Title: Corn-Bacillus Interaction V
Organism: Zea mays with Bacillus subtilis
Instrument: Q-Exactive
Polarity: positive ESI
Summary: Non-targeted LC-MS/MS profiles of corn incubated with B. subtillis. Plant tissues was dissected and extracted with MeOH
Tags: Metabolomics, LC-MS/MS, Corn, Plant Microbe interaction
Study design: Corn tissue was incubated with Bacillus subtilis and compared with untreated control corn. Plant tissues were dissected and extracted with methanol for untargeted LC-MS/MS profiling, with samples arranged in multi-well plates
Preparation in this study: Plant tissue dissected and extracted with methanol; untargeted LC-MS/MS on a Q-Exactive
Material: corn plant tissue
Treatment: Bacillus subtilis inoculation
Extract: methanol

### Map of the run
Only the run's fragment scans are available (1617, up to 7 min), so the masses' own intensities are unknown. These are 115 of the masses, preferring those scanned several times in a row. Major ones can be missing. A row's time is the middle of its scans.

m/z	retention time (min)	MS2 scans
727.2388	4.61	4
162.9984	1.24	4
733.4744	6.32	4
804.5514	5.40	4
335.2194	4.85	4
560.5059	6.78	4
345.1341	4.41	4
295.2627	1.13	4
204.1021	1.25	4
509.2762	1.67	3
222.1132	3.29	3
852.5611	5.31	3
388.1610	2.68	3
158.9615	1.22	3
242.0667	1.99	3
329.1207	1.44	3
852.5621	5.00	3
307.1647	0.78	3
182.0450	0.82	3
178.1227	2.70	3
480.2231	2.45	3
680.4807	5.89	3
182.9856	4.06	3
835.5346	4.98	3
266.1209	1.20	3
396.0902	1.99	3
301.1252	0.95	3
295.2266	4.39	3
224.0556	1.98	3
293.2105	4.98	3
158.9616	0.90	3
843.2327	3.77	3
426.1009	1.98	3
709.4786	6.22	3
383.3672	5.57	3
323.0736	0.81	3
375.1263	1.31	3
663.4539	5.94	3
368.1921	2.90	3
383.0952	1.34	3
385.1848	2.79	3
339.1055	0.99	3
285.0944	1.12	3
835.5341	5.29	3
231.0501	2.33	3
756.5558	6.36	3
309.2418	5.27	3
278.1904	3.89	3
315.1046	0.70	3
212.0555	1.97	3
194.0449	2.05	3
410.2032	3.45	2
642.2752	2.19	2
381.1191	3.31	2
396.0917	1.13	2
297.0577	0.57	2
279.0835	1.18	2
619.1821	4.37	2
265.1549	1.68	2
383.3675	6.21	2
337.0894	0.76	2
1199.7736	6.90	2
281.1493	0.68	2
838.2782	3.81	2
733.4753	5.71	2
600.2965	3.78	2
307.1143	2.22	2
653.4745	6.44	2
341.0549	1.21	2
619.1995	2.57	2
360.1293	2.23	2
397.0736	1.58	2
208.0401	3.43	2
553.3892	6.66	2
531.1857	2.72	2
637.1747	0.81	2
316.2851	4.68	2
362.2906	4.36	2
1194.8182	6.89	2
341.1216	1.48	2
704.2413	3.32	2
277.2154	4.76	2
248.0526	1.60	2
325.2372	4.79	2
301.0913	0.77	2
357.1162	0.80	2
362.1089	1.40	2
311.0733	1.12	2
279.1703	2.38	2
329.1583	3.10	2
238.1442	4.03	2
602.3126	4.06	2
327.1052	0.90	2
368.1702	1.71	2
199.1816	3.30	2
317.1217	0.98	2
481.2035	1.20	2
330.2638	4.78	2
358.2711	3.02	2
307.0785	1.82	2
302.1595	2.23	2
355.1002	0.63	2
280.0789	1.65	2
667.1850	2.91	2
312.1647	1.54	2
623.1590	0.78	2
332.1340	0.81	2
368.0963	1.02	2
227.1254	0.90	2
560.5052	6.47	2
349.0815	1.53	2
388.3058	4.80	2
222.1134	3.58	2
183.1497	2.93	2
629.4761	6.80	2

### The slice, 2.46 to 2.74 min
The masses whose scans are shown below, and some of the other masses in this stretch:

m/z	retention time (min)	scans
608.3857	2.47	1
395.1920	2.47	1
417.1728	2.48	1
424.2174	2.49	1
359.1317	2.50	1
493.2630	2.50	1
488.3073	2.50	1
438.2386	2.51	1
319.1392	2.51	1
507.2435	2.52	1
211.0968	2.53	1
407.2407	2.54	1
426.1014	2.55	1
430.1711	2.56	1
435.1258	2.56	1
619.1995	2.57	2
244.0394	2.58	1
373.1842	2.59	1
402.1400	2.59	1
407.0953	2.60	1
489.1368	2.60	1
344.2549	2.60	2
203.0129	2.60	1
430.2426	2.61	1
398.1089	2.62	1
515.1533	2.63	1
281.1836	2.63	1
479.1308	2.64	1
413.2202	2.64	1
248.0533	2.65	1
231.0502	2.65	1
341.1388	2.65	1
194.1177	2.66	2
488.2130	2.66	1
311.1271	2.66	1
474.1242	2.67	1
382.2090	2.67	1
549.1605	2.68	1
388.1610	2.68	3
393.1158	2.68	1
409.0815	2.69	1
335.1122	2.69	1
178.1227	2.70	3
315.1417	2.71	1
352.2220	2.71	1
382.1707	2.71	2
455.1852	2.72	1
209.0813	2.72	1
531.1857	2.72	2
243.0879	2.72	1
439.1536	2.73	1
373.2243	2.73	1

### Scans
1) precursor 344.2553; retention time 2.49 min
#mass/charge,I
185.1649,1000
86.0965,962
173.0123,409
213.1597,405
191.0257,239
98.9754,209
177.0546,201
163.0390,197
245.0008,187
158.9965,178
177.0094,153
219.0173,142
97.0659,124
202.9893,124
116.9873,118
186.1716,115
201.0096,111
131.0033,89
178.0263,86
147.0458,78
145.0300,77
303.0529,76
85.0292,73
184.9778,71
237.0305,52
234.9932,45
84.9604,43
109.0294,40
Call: Ion formula probably C17H34N3O4+. The call may need more than this one scan.

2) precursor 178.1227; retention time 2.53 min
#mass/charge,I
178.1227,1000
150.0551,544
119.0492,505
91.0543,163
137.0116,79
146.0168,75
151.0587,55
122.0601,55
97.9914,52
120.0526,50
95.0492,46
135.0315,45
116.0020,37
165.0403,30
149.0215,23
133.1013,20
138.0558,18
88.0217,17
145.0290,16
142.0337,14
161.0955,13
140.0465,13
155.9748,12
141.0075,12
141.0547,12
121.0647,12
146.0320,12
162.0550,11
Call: Losses from the precursor: C4H8 to 122.0601, C3H9N to 119.0492. Composition C11H16NO+; not identified further.

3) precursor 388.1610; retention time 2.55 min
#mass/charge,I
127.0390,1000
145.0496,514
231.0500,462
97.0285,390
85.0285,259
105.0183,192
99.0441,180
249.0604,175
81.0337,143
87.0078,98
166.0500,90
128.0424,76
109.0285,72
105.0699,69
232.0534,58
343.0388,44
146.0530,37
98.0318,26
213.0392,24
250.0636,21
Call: Likely formula C17H22O9 ([M+NH4]+, ion C17H26NO9+).
Structure candidates for C17H22O9 [M+NH4]+, most likely first:
  O=C(O)CC(=O)OCC1OC(OCCc2ccccc2)C(O)C(O)C1O (in silico): 19%
  something else: 81%

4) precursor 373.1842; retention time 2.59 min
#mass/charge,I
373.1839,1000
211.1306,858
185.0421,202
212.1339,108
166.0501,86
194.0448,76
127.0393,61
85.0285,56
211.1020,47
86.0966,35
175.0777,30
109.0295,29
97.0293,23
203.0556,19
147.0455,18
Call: Losses from the precursor: C6H10O5 to 211.1306. Ion formula probably C16H30NaO8+.

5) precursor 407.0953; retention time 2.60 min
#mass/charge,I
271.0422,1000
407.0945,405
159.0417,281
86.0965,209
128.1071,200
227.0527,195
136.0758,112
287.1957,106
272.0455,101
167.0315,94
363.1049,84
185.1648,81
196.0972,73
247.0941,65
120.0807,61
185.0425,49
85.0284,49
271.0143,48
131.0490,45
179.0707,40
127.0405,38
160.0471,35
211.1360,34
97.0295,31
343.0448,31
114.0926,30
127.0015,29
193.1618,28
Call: Fragments with one fitting formula: 136.0758 C8H10NO+, 128.1071 C7H14NO+, 120.0807 C8H10N+, 86.0965 C5H12N+. Commonly read as 86.0965 (leucine or isoleucine immonium), though other structures fit. No formula scored well. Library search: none.

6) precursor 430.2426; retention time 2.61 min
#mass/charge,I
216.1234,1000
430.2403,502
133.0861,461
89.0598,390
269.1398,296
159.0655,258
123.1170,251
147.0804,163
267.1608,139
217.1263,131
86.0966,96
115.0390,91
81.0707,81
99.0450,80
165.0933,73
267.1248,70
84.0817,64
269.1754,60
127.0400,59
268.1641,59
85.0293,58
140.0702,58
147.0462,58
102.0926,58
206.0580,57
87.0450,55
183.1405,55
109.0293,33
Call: Fragments with one fitting formula: 133.0861 C6H13O3+, 123.1170 C9H15+, 115.0390 C5H7O3+, 89.0598 C4H9O2+, 86.0966 C5H12N+. Commonly read as 133.0861 (polyethylene glycol unit), 89.0598 (polyethylene glycol unit), though other structures fit. No formula scored well. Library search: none.

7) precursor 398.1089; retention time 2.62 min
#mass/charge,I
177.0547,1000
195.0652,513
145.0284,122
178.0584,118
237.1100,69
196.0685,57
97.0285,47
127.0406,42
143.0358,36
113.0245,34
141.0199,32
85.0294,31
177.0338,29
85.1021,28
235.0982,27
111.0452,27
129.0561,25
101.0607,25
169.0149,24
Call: Ion formula probably C17H20NO10+. This ion alone may not settle the call.

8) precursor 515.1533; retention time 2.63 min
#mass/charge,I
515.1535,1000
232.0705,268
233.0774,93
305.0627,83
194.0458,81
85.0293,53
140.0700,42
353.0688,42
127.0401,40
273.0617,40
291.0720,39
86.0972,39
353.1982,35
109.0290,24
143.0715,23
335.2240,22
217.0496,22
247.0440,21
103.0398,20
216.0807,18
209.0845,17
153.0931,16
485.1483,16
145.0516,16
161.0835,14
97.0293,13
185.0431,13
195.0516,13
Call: Fragments with one fitting formula: 109.0290 C6H5O2+, 103.0398 C4H7O3+, 97.0293 C5H5O2+, 86.0972 C5H12N+. No formula scored well. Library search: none.

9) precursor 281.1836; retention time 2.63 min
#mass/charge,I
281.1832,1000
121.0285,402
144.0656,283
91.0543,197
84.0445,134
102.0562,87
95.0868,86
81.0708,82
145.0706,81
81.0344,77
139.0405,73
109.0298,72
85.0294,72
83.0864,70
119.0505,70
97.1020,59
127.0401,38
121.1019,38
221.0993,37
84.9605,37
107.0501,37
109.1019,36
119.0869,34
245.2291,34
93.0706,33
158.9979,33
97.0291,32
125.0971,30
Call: Likely Leu-leu-ome, COC(=O)C(CC(C)C)NC(=O)C(N)CC(C)C or a close isomer (C13H26N2O3, [M+Na]+). Likely class: Carboxylic acids and derivatives. This ion alone may not settle the call.

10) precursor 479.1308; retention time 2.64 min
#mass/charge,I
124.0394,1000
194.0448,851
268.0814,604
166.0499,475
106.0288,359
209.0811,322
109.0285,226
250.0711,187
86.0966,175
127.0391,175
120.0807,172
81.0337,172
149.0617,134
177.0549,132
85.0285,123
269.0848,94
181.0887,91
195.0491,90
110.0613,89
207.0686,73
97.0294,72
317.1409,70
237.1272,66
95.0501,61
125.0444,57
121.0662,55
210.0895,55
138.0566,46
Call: Fragments with one fitting formula: 127.0391 C6H7O3+, 124.0394 C6H6NO2+, 120.0807 C8H10N+, 109.0285 C6H5O2+, 86.0966 C5H12N+. Commonly read as 120.0807 (phenylalanine immonium), 86.0966 (leucine or isoleucine immonium), though other structures fit. Ranked ion formulas (unconfirmed): C21H23N2O11+ 0.49. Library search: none.

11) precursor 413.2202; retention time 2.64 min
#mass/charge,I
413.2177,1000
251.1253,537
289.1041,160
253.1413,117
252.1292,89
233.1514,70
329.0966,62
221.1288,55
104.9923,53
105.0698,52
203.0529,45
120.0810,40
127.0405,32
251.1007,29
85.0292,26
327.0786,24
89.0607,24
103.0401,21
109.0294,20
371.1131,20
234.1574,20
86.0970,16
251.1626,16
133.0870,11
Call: Fragments with one fitting formula: 120.0810 C8H10N+, 105.0698 C8H9+. No formula scored well. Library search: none.

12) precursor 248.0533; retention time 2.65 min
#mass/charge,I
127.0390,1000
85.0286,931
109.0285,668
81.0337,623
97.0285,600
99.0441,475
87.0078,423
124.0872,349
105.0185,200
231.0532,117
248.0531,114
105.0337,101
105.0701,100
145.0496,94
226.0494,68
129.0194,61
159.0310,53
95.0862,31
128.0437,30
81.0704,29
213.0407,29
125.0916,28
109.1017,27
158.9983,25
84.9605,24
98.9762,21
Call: Ion formula probably C12H10NO5+.

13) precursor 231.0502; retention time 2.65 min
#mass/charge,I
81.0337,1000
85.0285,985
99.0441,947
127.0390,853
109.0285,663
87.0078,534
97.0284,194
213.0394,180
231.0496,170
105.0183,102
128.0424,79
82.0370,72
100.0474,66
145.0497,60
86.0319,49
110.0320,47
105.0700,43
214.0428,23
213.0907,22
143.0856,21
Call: Composition C9H11O7+; not identified further.

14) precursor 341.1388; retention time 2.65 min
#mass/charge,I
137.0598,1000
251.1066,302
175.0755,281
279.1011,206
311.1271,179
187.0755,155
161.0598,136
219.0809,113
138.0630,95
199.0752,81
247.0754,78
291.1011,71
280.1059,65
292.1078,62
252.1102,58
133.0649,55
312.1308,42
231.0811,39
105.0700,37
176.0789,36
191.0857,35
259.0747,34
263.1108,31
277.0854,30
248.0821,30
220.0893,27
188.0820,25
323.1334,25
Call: Composition C20H21O5+; not identified further.
Structure candidates for C20H22O6 [M+H-H2O]+, most likely first:
  Dehydrodiconiferyl alcohol, COc1cc(C2Oc3c(OC)cc(C=CCO)cc3C2CO)ccc1O: 9%
  COc1cc(C2Oc3cc(C=CCO)cc(OC)c3C2CO)ccc1O: 3%
  something else: 88%

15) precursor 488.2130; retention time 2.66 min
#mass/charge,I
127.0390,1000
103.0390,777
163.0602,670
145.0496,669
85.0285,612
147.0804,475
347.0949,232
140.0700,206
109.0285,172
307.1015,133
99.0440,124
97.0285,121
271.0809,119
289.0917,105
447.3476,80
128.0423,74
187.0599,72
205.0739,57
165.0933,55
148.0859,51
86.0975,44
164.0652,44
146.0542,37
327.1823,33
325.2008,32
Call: Composition C22H34NO11+; not identified further.

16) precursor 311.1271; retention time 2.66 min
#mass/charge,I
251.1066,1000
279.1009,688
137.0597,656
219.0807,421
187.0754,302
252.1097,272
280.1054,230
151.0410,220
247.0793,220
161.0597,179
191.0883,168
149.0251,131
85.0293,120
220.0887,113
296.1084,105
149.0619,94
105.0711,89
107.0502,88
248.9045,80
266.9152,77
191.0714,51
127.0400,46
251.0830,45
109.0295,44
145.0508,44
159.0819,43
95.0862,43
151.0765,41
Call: Losses from the precursor: CH4O to 279.1009, C2H4O2 to 251.1066. Ion formula probably C19H19O4+. This scan alone may not settle the call.

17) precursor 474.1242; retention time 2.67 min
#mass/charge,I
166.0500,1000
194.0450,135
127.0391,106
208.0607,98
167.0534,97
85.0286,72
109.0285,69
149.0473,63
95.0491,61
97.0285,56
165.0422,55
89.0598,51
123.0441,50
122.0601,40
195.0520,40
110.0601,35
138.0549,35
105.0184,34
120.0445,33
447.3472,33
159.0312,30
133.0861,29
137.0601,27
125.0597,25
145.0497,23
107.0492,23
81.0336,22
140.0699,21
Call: Likely formula C19H23NO13 ([M+H]+, ion C19H24NO13+).
Structure candidates for C19H23NO13 [M+H]+, most likely first:
  COc1ccc2c(c1)OC(OC1OC(COC(=O)CC(=O)O)C(O)C(O)C1O)C(=O)N2OC (in silico): 15%
  something else: 85%

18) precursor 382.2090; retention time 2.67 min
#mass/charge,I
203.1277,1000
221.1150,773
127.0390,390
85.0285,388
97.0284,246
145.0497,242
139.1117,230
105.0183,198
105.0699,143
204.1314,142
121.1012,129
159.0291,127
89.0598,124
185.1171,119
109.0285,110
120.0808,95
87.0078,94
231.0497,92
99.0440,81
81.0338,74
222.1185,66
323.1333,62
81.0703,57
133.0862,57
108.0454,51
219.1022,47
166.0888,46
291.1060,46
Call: Ion formula probably C16H32NO9+. The call may need more than this one scan.

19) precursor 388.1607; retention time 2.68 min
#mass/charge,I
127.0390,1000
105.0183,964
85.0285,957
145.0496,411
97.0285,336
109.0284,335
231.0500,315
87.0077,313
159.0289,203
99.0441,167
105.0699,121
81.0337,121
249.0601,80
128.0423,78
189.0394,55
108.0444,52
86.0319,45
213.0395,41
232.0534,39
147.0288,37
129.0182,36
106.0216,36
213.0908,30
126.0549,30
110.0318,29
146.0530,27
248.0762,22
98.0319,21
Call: Likely formula C17H22O9 ([M+NH4]+, ion C17H26NO9+). Likely class: Organooxygen compounds.
Structure candidates for C17H22O9 [M+NH4]+, most likely first:
  O=C(O)CC(=O)OCC1OC(OCCc2ccccc2)C(O)C(O)C1O (in silico): 15%
  something else: 85%

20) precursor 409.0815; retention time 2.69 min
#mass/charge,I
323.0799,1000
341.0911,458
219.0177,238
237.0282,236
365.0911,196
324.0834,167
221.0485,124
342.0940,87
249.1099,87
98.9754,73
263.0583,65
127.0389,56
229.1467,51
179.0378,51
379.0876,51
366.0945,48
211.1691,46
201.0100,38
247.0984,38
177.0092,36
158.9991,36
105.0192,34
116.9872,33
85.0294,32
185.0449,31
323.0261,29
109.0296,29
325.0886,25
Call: Losses from the precursor: CO2 to 365.0911, C3H2O3 to 323.0799. Ranked ion formulas (unconfirmed): C16H17N4O7S+ 0.31. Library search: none.

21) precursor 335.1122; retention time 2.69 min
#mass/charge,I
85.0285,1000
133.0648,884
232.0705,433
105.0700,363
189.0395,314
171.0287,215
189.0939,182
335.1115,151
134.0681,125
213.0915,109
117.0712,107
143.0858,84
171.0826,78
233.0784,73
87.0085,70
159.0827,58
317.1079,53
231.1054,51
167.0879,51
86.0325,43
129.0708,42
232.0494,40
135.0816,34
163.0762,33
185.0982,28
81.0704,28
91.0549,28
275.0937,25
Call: Fragments with one fitting formula: 143.0858 C11H11+, 105.0700 C8H9+, 87.0085 C3H3O3+, 85.0285 C4H5O2+. No formula scored well. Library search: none.

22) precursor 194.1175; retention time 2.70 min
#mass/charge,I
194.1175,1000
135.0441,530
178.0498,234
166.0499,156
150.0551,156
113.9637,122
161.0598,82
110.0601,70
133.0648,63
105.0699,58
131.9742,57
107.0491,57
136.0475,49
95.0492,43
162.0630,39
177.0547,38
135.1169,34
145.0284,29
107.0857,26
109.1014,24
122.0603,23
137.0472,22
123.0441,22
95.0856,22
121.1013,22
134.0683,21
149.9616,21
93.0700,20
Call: Losses from the precursor: C3H9N to 135.0441. Likely formula C11H15NO2 ([M+H]+, ion C11H16NO2+).

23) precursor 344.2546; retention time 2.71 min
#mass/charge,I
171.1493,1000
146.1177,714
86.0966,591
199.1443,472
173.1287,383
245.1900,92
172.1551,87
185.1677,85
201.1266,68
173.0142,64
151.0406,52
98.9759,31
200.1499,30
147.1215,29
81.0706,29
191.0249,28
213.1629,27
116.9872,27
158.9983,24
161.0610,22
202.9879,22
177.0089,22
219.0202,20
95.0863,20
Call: Likely formula C17H33N3O4 ([M+H]+, ion C17H34N3O4+).

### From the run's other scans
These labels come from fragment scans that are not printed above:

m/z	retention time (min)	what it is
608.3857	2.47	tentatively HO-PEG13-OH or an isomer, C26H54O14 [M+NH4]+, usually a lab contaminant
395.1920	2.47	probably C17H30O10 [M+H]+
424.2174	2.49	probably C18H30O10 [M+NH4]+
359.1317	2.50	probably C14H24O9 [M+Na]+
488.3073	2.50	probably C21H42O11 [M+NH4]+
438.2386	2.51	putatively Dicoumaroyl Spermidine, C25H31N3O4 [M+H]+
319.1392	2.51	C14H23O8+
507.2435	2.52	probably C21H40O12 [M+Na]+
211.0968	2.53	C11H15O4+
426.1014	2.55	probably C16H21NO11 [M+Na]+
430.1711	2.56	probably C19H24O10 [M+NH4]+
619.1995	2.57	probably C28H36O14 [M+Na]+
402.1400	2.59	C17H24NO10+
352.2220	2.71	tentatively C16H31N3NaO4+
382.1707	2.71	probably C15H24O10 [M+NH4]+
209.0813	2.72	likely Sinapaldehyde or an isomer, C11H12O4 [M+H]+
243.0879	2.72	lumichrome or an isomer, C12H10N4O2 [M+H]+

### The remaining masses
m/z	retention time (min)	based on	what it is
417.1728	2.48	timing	probably [M+Na]+ of the molecule that gives 395.1920 (C17H30O10)
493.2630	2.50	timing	probably [M+Na]+ of the molecule that gives 488.3073 (C21H42O11)
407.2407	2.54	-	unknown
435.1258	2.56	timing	probably [M+Na]+ of the molecule that gives 430.1711 (C19H24O10)
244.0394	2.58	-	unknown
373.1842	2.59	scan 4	tentatively C16H30NaO8+
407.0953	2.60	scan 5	unknown
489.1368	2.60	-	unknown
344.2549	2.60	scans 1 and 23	probably C17H33N3O4 [M+H]+
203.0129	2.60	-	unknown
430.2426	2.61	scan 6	unknown
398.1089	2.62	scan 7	tentatively C17H20NO10+
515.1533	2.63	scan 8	unknown
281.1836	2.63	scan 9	likely Leu-leu-ome or an isomer, C13H26N2O3 [M+Na]+
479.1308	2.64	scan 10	unknown
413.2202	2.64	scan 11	unknown
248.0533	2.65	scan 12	tentatively C12H10NO5+
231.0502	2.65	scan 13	C9H11O7+
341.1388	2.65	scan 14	C20H21O5+
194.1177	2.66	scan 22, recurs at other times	probably C11H15NO2 [M+H]+ (perhaps background, or a peak's tail)
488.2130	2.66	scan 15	C22H34NO11+
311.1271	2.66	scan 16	tentatively C19H19O4+
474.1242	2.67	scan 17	probably C19H23NO13 [M+H]+
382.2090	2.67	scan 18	tentatively C16H32NO9+
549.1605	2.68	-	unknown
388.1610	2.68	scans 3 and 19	probably C17H22O9 [M+NH4]+
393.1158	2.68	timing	probably [M+Na]+ of the molecule that gives 388.1610 (C17H22O9)
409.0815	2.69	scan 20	unknown
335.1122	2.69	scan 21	unknown
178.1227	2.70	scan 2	probably C11H16NO+
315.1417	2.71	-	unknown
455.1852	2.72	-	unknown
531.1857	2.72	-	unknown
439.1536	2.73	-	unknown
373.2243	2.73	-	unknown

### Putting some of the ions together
- At 2.47 min, 2 masses probably come from one molecule, C17H30O10: 395.1920 [M+H]+ and 417.1728 [M+Na]+.
- At 2.50 min, 2 masses probably come from one molecule, C21H42O11: 488.3073 [M+NH4]+ and 493.2630 [M+Na]+.
- At 2.56 min, 2 masses probably come from one molecule, C19H24O10: 430.1711 [M+NH4]+ and 435.1258 [M+Na]+.
- At 2.68 min, 2 masses probably come from one molecule, C17H22O9: 388.1610 [M+NH4]+ and 393.1158 [M+Na]+.